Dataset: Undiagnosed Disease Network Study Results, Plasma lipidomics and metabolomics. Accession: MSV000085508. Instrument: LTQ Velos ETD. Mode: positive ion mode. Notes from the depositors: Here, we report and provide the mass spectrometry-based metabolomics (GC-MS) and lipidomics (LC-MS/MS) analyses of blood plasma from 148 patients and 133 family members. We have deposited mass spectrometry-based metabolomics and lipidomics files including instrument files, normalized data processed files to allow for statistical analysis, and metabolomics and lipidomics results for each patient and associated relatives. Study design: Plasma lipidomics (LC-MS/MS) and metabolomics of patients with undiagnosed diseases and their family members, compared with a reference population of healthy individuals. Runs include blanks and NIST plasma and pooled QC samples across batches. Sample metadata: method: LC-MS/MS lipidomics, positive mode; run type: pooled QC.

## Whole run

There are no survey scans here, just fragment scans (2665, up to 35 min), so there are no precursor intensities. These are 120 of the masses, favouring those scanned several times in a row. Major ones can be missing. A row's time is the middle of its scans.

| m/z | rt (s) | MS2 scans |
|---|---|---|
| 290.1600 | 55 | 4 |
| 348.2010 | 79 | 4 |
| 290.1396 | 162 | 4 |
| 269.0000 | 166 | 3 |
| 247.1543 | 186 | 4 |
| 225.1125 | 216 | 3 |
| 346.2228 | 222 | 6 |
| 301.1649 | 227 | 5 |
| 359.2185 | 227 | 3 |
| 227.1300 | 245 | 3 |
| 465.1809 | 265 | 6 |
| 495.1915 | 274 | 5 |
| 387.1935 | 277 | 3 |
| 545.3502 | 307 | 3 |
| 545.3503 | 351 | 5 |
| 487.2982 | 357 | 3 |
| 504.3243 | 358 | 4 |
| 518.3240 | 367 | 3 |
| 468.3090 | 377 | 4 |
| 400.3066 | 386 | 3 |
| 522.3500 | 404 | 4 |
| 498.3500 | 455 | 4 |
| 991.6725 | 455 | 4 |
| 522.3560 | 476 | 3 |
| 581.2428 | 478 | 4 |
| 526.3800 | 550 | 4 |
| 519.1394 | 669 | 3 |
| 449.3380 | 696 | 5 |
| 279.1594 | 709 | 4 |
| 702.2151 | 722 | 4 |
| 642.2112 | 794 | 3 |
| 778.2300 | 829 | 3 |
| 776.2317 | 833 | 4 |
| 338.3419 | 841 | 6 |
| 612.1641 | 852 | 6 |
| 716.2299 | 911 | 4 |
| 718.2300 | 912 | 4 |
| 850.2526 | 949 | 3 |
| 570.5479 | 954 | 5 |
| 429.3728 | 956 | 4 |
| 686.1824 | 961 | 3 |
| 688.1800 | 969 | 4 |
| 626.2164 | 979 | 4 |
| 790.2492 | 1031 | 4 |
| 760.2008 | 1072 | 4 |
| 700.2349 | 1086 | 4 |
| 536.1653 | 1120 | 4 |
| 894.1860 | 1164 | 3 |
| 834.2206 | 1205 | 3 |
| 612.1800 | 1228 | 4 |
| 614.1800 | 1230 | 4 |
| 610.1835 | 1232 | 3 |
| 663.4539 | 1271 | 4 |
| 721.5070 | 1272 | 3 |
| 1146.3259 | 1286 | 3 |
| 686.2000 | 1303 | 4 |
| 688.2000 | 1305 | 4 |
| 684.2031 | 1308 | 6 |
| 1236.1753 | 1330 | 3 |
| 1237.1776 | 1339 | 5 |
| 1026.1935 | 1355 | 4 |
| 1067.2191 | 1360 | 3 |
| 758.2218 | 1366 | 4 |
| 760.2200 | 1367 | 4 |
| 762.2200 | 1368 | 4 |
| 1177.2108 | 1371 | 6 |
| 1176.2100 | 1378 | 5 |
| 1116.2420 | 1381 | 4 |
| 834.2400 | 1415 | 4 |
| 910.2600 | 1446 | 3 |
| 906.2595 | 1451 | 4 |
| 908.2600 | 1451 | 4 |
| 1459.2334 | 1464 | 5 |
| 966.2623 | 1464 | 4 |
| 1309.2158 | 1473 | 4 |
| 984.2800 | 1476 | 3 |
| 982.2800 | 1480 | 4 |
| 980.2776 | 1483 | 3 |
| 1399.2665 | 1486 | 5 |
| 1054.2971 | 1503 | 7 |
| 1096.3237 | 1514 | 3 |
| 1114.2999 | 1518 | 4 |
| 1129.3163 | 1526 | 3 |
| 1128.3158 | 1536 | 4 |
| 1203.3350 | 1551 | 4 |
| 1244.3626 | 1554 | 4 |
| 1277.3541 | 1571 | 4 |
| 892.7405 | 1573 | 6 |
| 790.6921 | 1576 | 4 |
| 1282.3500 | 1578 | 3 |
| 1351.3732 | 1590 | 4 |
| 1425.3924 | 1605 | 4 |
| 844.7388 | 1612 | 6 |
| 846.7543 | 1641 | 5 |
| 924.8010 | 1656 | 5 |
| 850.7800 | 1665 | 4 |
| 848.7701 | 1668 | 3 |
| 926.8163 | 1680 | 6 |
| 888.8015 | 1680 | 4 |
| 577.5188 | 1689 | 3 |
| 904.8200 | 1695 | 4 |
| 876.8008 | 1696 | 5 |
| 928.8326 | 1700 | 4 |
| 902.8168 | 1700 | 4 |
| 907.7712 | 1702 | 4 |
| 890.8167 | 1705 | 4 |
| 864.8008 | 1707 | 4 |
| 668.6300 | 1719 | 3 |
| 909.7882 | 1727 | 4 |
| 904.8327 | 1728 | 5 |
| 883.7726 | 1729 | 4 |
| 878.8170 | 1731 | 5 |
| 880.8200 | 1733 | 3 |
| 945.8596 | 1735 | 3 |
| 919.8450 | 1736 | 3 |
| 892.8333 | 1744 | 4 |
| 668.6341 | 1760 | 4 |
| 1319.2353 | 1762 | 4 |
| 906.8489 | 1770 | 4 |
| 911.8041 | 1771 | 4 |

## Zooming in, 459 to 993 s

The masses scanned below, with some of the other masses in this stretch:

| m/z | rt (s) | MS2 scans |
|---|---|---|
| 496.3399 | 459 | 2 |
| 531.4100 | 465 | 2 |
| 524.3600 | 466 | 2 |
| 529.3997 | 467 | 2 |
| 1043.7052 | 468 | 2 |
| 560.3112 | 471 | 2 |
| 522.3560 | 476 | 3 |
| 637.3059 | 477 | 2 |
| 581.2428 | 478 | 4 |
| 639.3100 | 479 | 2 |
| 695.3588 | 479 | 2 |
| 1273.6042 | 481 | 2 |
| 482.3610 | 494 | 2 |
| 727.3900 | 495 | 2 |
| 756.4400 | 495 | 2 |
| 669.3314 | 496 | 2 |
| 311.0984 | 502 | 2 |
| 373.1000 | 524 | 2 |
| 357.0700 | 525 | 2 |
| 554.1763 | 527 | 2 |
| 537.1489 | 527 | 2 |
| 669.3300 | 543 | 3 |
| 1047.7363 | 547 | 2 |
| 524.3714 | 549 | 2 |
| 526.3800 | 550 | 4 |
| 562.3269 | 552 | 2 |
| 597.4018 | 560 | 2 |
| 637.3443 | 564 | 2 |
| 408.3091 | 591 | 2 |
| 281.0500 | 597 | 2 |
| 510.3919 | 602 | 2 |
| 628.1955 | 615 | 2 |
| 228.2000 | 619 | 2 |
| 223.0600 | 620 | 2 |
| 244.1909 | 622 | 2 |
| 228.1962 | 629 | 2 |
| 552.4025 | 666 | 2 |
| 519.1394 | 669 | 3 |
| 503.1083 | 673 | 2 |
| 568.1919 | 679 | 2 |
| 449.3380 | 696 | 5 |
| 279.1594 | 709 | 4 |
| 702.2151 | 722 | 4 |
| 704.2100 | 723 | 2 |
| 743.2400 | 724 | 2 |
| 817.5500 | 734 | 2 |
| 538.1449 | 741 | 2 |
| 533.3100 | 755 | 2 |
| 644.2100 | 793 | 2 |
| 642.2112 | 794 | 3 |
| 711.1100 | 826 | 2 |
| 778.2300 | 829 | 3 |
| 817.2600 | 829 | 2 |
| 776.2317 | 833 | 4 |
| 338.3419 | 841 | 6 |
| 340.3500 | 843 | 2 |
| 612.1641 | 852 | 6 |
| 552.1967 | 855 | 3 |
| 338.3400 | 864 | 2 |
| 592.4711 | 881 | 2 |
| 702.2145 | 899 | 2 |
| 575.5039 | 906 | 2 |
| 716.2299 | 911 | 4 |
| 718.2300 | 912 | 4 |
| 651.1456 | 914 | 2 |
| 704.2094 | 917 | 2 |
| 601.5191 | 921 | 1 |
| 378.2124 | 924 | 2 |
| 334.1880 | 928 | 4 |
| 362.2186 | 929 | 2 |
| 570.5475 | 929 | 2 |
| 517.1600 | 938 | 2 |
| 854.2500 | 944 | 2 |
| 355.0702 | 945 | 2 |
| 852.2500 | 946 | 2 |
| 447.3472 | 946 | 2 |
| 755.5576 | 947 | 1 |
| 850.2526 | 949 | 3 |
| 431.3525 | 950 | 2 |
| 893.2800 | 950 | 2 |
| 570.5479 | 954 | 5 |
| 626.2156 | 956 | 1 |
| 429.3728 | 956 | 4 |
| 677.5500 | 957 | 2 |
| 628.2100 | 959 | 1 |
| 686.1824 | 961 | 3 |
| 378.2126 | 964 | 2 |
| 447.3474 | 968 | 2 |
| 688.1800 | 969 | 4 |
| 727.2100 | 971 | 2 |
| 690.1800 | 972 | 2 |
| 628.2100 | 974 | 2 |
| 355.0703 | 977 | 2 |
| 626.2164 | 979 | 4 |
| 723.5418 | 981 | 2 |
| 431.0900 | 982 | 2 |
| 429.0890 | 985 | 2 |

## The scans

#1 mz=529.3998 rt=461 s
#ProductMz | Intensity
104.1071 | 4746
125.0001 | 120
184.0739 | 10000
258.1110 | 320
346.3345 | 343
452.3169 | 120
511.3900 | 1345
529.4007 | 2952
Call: Tentative formulas, best first: C25H58N2O7P+, score 0.09. Mass differences fit H2O to 511.3900. By mass alone: 104.1071 C5H14NO+. Commonly read as 104.1071 (choline), though other structures fit.

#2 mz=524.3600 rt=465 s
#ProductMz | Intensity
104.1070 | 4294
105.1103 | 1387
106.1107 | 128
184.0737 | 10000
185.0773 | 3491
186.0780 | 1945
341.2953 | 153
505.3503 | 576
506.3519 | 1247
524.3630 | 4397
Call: Best ion formula, uncertain: C26H53NO7P+. The selected precursor is its M+2 isotope peak.

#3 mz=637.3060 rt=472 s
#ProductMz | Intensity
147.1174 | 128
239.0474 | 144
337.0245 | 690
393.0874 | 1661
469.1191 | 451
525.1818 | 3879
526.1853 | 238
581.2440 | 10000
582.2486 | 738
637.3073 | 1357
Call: Best ion formula, uncertain: C33H51O8P2+. This ion alone may not settle the call.
Annotated peaks: 637.3073: precursor; 581.2440: C29H43O8P2+ (loss of C4H8); 525.1818: C25H35O8P2+ (loss of C8H16); 469.1191: C21H27O8P2+ (loss of C12H24); 393.0874: C15H23O8P2+; 337.0245: C11H15O8P2+

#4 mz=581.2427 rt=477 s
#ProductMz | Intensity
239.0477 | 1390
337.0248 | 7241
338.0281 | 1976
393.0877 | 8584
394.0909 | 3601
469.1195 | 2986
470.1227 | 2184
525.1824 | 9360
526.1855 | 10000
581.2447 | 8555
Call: Mass differences fit C4H8 to 525.1824.

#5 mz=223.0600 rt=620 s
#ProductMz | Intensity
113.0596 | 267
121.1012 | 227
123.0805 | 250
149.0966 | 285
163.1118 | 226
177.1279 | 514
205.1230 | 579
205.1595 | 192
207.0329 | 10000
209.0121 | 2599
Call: Likely siloxane background ion.

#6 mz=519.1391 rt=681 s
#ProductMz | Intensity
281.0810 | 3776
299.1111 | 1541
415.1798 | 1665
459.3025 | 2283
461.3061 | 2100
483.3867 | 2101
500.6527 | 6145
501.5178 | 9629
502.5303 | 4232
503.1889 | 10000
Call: Likely siloxane background ion. A better scan would help confirm this.

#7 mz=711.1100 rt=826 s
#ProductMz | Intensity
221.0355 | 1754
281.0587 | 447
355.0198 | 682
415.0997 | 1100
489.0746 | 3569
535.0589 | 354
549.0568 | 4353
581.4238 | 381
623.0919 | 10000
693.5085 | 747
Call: Likely siloxane background ion. A better scan would help confirm this.

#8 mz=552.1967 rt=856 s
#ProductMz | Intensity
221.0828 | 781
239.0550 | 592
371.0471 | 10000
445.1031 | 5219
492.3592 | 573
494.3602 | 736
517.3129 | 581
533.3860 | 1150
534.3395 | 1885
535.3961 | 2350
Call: Likely siloxane background ion. A better scan would help confirm this.

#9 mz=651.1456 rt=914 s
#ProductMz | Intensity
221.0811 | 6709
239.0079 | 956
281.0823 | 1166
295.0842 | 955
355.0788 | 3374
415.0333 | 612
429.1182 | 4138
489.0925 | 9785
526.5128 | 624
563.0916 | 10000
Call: Likely siloxane background ion. A better scan would help confirm this.

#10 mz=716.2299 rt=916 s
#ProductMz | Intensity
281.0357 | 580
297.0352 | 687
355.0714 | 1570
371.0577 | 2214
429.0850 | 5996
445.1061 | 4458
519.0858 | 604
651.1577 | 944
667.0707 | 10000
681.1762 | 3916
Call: Likely siloxane background ion. A better scan would help confirm this.

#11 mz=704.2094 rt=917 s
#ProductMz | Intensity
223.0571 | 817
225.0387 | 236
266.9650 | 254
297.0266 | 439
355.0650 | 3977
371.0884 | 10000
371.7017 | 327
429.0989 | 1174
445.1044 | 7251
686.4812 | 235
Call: Likely siloxane background ion. A better scan would help confirm this.

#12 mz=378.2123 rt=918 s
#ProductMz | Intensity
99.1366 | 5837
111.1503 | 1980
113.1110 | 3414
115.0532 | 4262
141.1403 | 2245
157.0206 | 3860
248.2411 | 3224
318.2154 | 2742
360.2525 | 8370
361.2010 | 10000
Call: Unknown.

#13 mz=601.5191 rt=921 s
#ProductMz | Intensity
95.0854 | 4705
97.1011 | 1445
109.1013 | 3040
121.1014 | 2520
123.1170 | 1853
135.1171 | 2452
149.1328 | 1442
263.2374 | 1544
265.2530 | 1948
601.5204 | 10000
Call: Likely formula C39H70O5 ([M+H-H2O]+, ion C39H69O4+).
Annotated peaks: 601.5204: precursor; 265.2530: C18H33O+; 263.2374: C18H31O+; 149.1328: C11H17+; 135.1171: C10H15+; 123.1170: C9H15+; 121.1014: C9H13+; 109.1013: C8H13+; 97.1011: C7H13+; 95.0854: C7H11+

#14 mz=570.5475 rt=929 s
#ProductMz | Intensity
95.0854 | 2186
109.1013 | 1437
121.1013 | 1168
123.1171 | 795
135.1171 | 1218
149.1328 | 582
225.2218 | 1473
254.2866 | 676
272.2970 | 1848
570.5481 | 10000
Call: By mass alone: 149.1328 C11H17+, 135.1171 C10H15+, 123.1171 C9H15+, 121.1013 C9H13+, 109.1013 C8H13+, 95.0854 C7H11+.

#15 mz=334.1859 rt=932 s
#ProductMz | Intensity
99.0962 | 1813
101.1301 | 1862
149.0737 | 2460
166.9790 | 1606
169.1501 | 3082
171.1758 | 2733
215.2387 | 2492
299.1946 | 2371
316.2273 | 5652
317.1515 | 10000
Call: Best ion formula, uncertain: C15H28NO7+. A better scan would help confirm this.

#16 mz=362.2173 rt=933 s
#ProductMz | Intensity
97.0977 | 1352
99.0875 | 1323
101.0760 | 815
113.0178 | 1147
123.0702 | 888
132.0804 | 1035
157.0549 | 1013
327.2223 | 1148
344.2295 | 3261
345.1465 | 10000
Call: Composition C17H32NO7+; not identified further. A better scan would help confirm this.

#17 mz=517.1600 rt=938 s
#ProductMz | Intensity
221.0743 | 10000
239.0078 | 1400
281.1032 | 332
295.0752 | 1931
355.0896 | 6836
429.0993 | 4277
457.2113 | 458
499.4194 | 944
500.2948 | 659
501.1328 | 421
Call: Likely siloxane background ion. A better scan would help confirm this.

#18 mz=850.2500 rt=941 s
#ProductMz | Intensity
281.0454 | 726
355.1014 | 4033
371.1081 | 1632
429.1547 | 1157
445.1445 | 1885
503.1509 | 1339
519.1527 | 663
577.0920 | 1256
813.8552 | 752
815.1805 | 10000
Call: Likely siloxane background ion. A better scan would help confirm this.

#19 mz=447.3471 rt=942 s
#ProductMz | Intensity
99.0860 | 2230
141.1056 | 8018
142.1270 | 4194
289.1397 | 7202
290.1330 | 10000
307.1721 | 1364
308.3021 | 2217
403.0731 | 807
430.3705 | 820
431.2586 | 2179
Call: Best ion formula, uncertain: C28H47O4+. Much of the strong signal is not assigned to this ion.

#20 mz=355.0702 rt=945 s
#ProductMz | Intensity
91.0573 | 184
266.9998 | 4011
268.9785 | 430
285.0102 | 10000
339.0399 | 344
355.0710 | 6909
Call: Likely siloxane background ion.

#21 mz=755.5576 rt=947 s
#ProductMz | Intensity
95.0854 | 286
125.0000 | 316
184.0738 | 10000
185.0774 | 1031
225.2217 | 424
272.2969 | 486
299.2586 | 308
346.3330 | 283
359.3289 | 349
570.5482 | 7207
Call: Tentative formulas, best first: C45H75N2O7+, score 0.17.

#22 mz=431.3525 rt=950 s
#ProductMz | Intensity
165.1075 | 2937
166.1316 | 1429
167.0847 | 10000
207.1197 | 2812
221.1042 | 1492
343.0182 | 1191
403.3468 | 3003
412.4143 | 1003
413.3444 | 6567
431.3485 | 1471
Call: Composition C28H47O3+; not identified further. A better scan would help confirm this.

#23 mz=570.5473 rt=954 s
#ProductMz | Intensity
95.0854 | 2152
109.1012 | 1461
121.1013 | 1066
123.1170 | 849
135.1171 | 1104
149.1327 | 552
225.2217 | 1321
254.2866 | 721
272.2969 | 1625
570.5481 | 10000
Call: By mass alone: 149.1327 C11H17+, 135.1171 C10H15+, 123.1170 C9H15+, 121.1013 C9H13+, 109.1012 C8H13+, 95.0854 C7H11+.

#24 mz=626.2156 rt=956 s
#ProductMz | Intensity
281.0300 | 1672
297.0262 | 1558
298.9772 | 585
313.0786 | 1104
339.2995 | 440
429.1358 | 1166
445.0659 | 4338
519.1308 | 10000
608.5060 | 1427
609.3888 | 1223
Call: Likely siloxane background ion. A better scan would help confirm this.

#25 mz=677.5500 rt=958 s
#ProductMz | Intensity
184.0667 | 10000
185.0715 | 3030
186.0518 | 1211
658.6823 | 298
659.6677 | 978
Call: Likely inorganic or metal-containing ion. A better scan would help confirm this.

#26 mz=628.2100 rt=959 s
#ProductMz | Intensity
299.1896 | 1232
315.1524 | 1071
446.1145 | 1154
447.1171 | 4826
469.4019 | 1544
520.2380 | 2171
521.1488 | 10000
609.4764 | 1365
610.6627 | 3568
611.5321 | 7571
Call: Likely siloxane background ion. A better scan would help confirm this.

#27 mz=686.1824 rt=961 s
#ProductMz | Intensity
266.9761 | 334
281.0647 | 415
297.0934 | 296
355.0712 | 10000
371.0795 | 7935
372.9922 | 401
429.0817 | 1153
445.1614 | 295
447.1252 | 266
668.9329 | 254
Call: Likely siloxane background ion.

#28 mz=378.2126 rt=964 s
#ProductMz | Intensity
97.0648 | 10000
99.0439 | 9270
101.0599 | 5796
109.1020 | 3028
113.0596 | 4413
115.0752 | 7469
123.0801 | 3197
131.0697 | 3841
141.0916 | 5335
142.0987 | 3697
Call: Best ion formula, uncertain: C17H32NO8+. This spectrum alone may not be enough to confirm it.
Annotated peaks: 141.0916: C8H13O2+; 131.0697: C6H11O3+; 123.0801: C8H11O+; 115.0752: C6H11O2+; 113.0596: C6H9O2+; 109.1020: C8H13+; 101.0599: C5H9O2+; 99.0439: C5H7O2+; 97.0648: C6H9O+

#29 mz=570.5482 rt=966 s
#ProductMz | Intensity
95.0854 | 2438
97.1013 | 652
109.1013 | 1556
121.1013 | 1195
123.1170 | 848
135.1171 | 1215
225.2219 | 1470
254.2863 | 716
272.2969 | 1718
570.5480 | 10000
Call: By mass alone: 135.1171 C10H15+, 123.1170 C9H15+, 121.1013 C9H13+, 109.1013 C8H13+, 97.1013 C7H13+, 95.0854 C7H11+.

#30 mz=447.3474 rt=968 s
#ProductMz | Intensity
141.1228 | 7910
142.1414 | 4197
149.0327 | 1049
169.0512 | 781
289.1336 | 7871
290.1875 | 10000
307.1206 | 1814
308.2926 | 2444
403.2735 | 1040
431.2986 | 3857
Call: Best ion formula, uncertain: C28H47O4+. A better scan would help confirm this. Much of the strong signal is not assigned to this ion.

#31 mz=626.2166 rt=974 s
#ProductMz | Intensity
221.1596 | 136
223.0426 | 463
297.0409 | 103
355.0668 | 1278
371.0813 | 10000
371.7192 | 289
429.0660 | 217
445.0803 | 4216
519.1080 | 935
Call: Likely siloxane background ion. A better scan would help confirm this.

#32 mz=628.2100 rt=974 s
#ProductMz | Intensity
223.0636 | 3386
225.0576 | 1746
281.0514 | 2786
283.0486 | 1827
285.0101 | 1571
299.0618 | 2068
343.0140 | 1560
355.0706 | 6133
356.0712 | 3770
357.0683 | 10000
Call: Unassigned.

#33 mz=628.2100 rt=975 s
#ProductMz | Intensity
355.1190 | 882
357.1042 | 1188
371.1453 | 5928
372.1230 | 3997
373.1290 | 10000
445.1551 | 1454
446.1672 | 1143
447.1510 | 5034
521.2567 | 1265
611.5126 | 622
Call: Likely siloxane background ion. A better scan would help confirm this.

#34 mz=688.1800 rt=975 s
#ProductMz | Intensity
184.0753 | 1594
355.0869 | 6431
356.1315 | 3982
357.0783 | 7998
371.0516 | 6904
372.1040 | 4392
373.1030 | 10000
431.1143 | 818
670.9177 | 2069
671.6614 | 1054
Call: Likely siloxane background ion. A better scan would help confirm this.

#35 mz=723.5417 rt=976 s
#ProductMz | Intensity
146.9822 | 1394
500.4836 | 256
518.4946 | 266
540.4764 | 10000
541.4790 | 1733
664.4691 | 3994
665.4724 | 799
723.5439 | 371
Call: A weak lead: SM 34:2;O2, C39H77N2O6P, [M+Na]+.
Annotated peaks: 723.5439: precursor; 664.4691: C36H68NNaO6P+ (loss of C3H9N); 146.9822: C2H5NaO4P+

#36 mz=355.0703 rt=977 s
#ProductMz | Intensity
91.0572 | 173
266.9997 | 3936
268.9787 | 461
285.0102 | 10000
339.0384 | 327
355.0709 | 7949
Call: Likely siloxane background ion.

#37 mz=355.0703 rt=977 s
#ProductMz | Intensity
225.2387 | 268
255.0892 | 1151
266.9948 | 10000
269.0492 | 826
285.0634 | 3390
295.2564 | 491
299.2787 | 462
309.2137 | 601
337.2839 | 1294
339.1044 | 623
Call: Likely siloxane background ion. A better scan would help confirm this.

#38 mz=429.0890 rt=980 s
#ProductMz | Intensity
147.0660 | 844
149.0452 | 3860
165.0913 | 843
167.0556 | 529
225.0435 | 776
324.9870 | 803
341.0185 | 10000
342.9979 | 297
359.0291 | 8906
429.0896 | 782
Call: Likely siloxane background ion.

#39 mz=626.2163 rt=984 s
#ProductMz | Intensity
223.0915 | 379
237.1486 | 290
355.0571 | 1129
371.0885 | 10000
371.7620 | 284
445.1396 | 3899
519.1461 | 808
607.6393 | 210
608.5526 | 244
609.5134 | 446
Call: Likely siloxane background ion. A better scan would help confirm this.

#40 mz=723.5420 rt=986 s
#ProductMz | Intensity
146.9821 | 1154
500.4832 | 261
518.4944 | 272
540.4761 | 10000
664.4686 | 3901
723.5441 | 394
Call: A weak lead: SM 34:2;O2, C39H77N2O6P, [M+Na]+.
Annotated peaks: 723.5441: precursor; 664.4686: C36H68NNaO6P+ (loss of C3H9N); 146.9821: C2H5NaO4P+

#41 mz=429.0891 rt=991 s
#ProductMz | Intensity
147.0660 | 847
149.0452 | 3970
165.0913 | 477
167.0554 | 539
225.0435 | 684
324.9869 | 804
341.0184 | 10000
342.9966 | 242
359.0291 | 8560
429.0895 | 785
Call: Likely siloxane background ion.

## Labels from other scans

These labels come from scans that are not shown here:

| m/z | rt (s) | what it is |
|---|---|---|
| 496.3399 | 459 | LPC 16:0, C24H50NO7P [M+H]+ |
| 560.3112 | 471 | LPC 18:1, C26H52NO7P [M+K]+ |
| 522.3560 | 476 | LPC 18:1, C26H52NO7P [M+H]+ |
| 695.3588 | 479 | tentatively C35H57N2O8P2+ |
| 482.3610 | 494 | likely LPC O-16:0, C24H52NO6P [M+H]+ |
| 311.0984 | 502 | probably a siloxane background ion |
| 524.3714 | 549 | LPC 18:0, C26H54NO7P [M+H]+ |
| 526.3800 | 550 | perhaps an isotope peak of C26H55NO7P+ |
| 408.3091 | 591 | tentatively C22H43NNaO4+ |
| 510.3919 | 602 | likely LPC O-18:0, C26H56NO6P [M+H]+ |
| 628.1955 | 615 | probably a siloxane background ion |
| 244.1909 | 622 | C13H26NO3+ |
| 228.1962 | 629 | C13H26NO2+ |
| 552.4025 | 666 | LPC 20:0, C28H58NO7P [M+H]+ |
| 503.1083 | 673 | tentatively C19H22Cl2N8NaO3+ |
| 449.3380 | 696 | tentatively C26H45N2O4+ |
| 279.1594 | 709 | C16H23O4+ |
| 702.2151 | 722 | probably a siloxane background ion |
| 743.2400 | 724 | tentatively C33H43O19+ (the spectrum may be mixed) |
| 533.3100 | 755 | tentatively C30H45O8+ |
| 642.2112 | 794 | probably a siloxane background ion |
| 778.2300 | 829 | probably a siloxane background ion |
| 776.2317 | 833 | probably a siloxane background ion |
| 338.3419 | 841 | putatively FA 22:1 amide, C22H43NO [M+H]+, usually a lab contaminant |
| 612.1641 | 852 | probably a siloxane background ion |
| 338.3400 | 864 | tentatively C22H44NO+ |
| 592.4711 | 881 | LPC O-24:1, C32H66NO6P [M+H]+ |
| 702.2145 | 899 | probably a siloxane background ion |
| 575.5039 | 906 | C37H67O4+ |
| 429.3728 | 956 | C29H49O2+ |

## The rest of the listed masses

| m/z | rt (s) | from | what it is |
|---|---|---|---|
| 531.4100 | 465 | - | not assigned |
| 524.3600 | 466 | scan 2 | perhaps an isotope peak of C26H53NO7P+ |
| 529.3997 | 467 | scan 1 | not assigned |
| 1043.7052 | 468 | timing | probably [2M+H]+ of the molecule that gives 560.3112 (LPC 18:1) |
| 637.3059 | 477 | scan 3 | tentatively C33H51O8P2+ |
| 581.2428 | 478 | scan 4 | not assigned |
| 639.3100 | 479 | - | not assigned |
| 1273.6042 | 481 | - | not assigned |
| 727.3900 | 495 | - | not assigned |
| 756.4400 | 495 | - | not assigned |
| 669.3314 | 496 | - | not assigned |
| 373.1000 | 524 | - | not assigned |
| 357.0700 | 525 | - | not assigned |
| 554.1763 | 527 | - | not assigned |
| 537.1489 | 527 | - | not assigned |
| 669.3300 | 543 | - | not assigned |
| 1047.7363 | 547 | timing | probably [2M+H]+ of the molecule that gives 524.3714 (LPC 18:0) |
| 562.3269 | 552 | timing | probably [M+K]+ of the molecule that gives 524.3714 (LPC 18:0) |
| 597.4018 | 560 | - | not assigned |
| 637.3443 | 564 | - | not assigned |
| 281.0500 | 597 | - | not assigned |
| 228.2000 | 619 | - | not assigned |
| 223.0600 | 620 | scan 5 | probably a siloxane background ion |
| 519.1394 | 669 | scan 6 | probably a siloxane background ion |
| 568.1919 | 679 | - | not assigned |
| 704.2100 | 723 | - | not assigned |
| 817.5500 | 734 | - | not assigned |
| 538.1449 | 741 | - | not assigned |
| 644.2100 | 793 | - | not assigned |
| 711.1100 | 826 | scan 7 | probably a siloxane background ion |
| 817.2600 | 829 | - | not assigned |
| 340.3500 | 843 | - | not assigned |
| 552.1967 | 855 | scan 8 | probably a siloxane background ion |
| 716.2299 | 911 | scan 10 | probably a siloxane background ion |
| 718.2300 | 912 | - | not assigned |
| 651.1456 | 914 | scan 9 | probably a siloxane background ion |
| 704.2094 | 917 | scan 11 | probably a siloxane background ion |
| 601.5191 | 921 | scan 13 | probably C39H70O5 [M+H-H2O]+ |
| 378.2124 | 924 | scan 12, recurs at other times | not assigned (perhaps background, or a peak's tail) |
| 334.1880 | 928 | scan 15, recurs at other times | tentatively C15H28NO7+ (perhaps background, or a peak's tail) |
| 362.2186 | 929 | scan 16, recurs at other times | probably C17H32NO7+ (perhaps background, or a peak's tail) |
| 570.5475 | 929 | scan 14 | not assigned |
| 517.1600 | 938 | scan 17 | probably a siloxane background ion |
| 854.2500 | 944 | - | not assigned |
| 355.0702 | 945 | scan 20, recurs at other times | probably a siloxane background ion (perhaps background, or a peak's tail) |
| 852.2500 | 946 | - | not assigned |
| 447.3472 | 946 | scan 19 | tentatively C28H47O4+ (the spectrum may be mixed) |
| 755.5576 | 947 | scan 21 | not assigned |
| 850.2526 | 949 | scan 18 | probably a siloxane background ion |
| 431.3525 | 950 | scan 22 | probably C28H47O3+ |
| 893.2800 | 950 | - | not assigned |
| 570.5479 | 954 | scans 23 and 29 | not assigned |
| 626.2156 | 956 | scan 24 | probably a siloxane background ion |
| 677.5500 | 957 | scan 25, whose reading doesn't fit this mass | not assigned |
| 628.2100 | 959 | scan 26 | probably a siloxane background ion |
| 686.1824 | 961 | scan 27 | probably a siloxane background ion |
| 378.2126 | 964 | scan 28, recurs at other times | tentatively C17H32NO8+ (perhaps background, or a peak's tail) |
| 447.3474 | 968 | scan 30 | tentatively C28H47O4+ (the spectrum may be mixed) |
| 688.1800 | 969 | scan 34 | probably a siloxane background ion |
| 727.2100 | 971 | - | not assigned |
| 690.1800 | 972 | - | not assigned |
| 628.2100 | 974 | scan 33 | probably a siloxane background ion |
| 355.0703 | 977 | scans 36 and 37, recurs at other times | probably a siloxane background ion (perhaps background, or a peak's tail) |
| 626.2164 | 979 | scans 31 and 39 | probably a siloxane background ion |
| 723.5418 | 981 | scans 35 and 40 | tentatively SM 34:2;O2, C39H77N2O6P [M+Na]+ |
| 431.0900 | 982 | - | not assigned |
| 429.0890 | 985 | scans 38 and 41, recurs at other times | probably a siloxane background ion (perhaps background, or a peak's tail) |

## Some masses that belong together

- At 471 s, 2 masses probably come from one molecule, LPC 18:1 (C26H52NO7P): 560.3112 [M+K]+ and 1043.7052 [2M+H]+.
- At 549 s, 3 masses probably come from one molecule, LPC 18:0 (C26H54NO7P): 524.3714 [M+H]+, 562.3269 [M+K]+ and 1047.7363 [2M+H]+.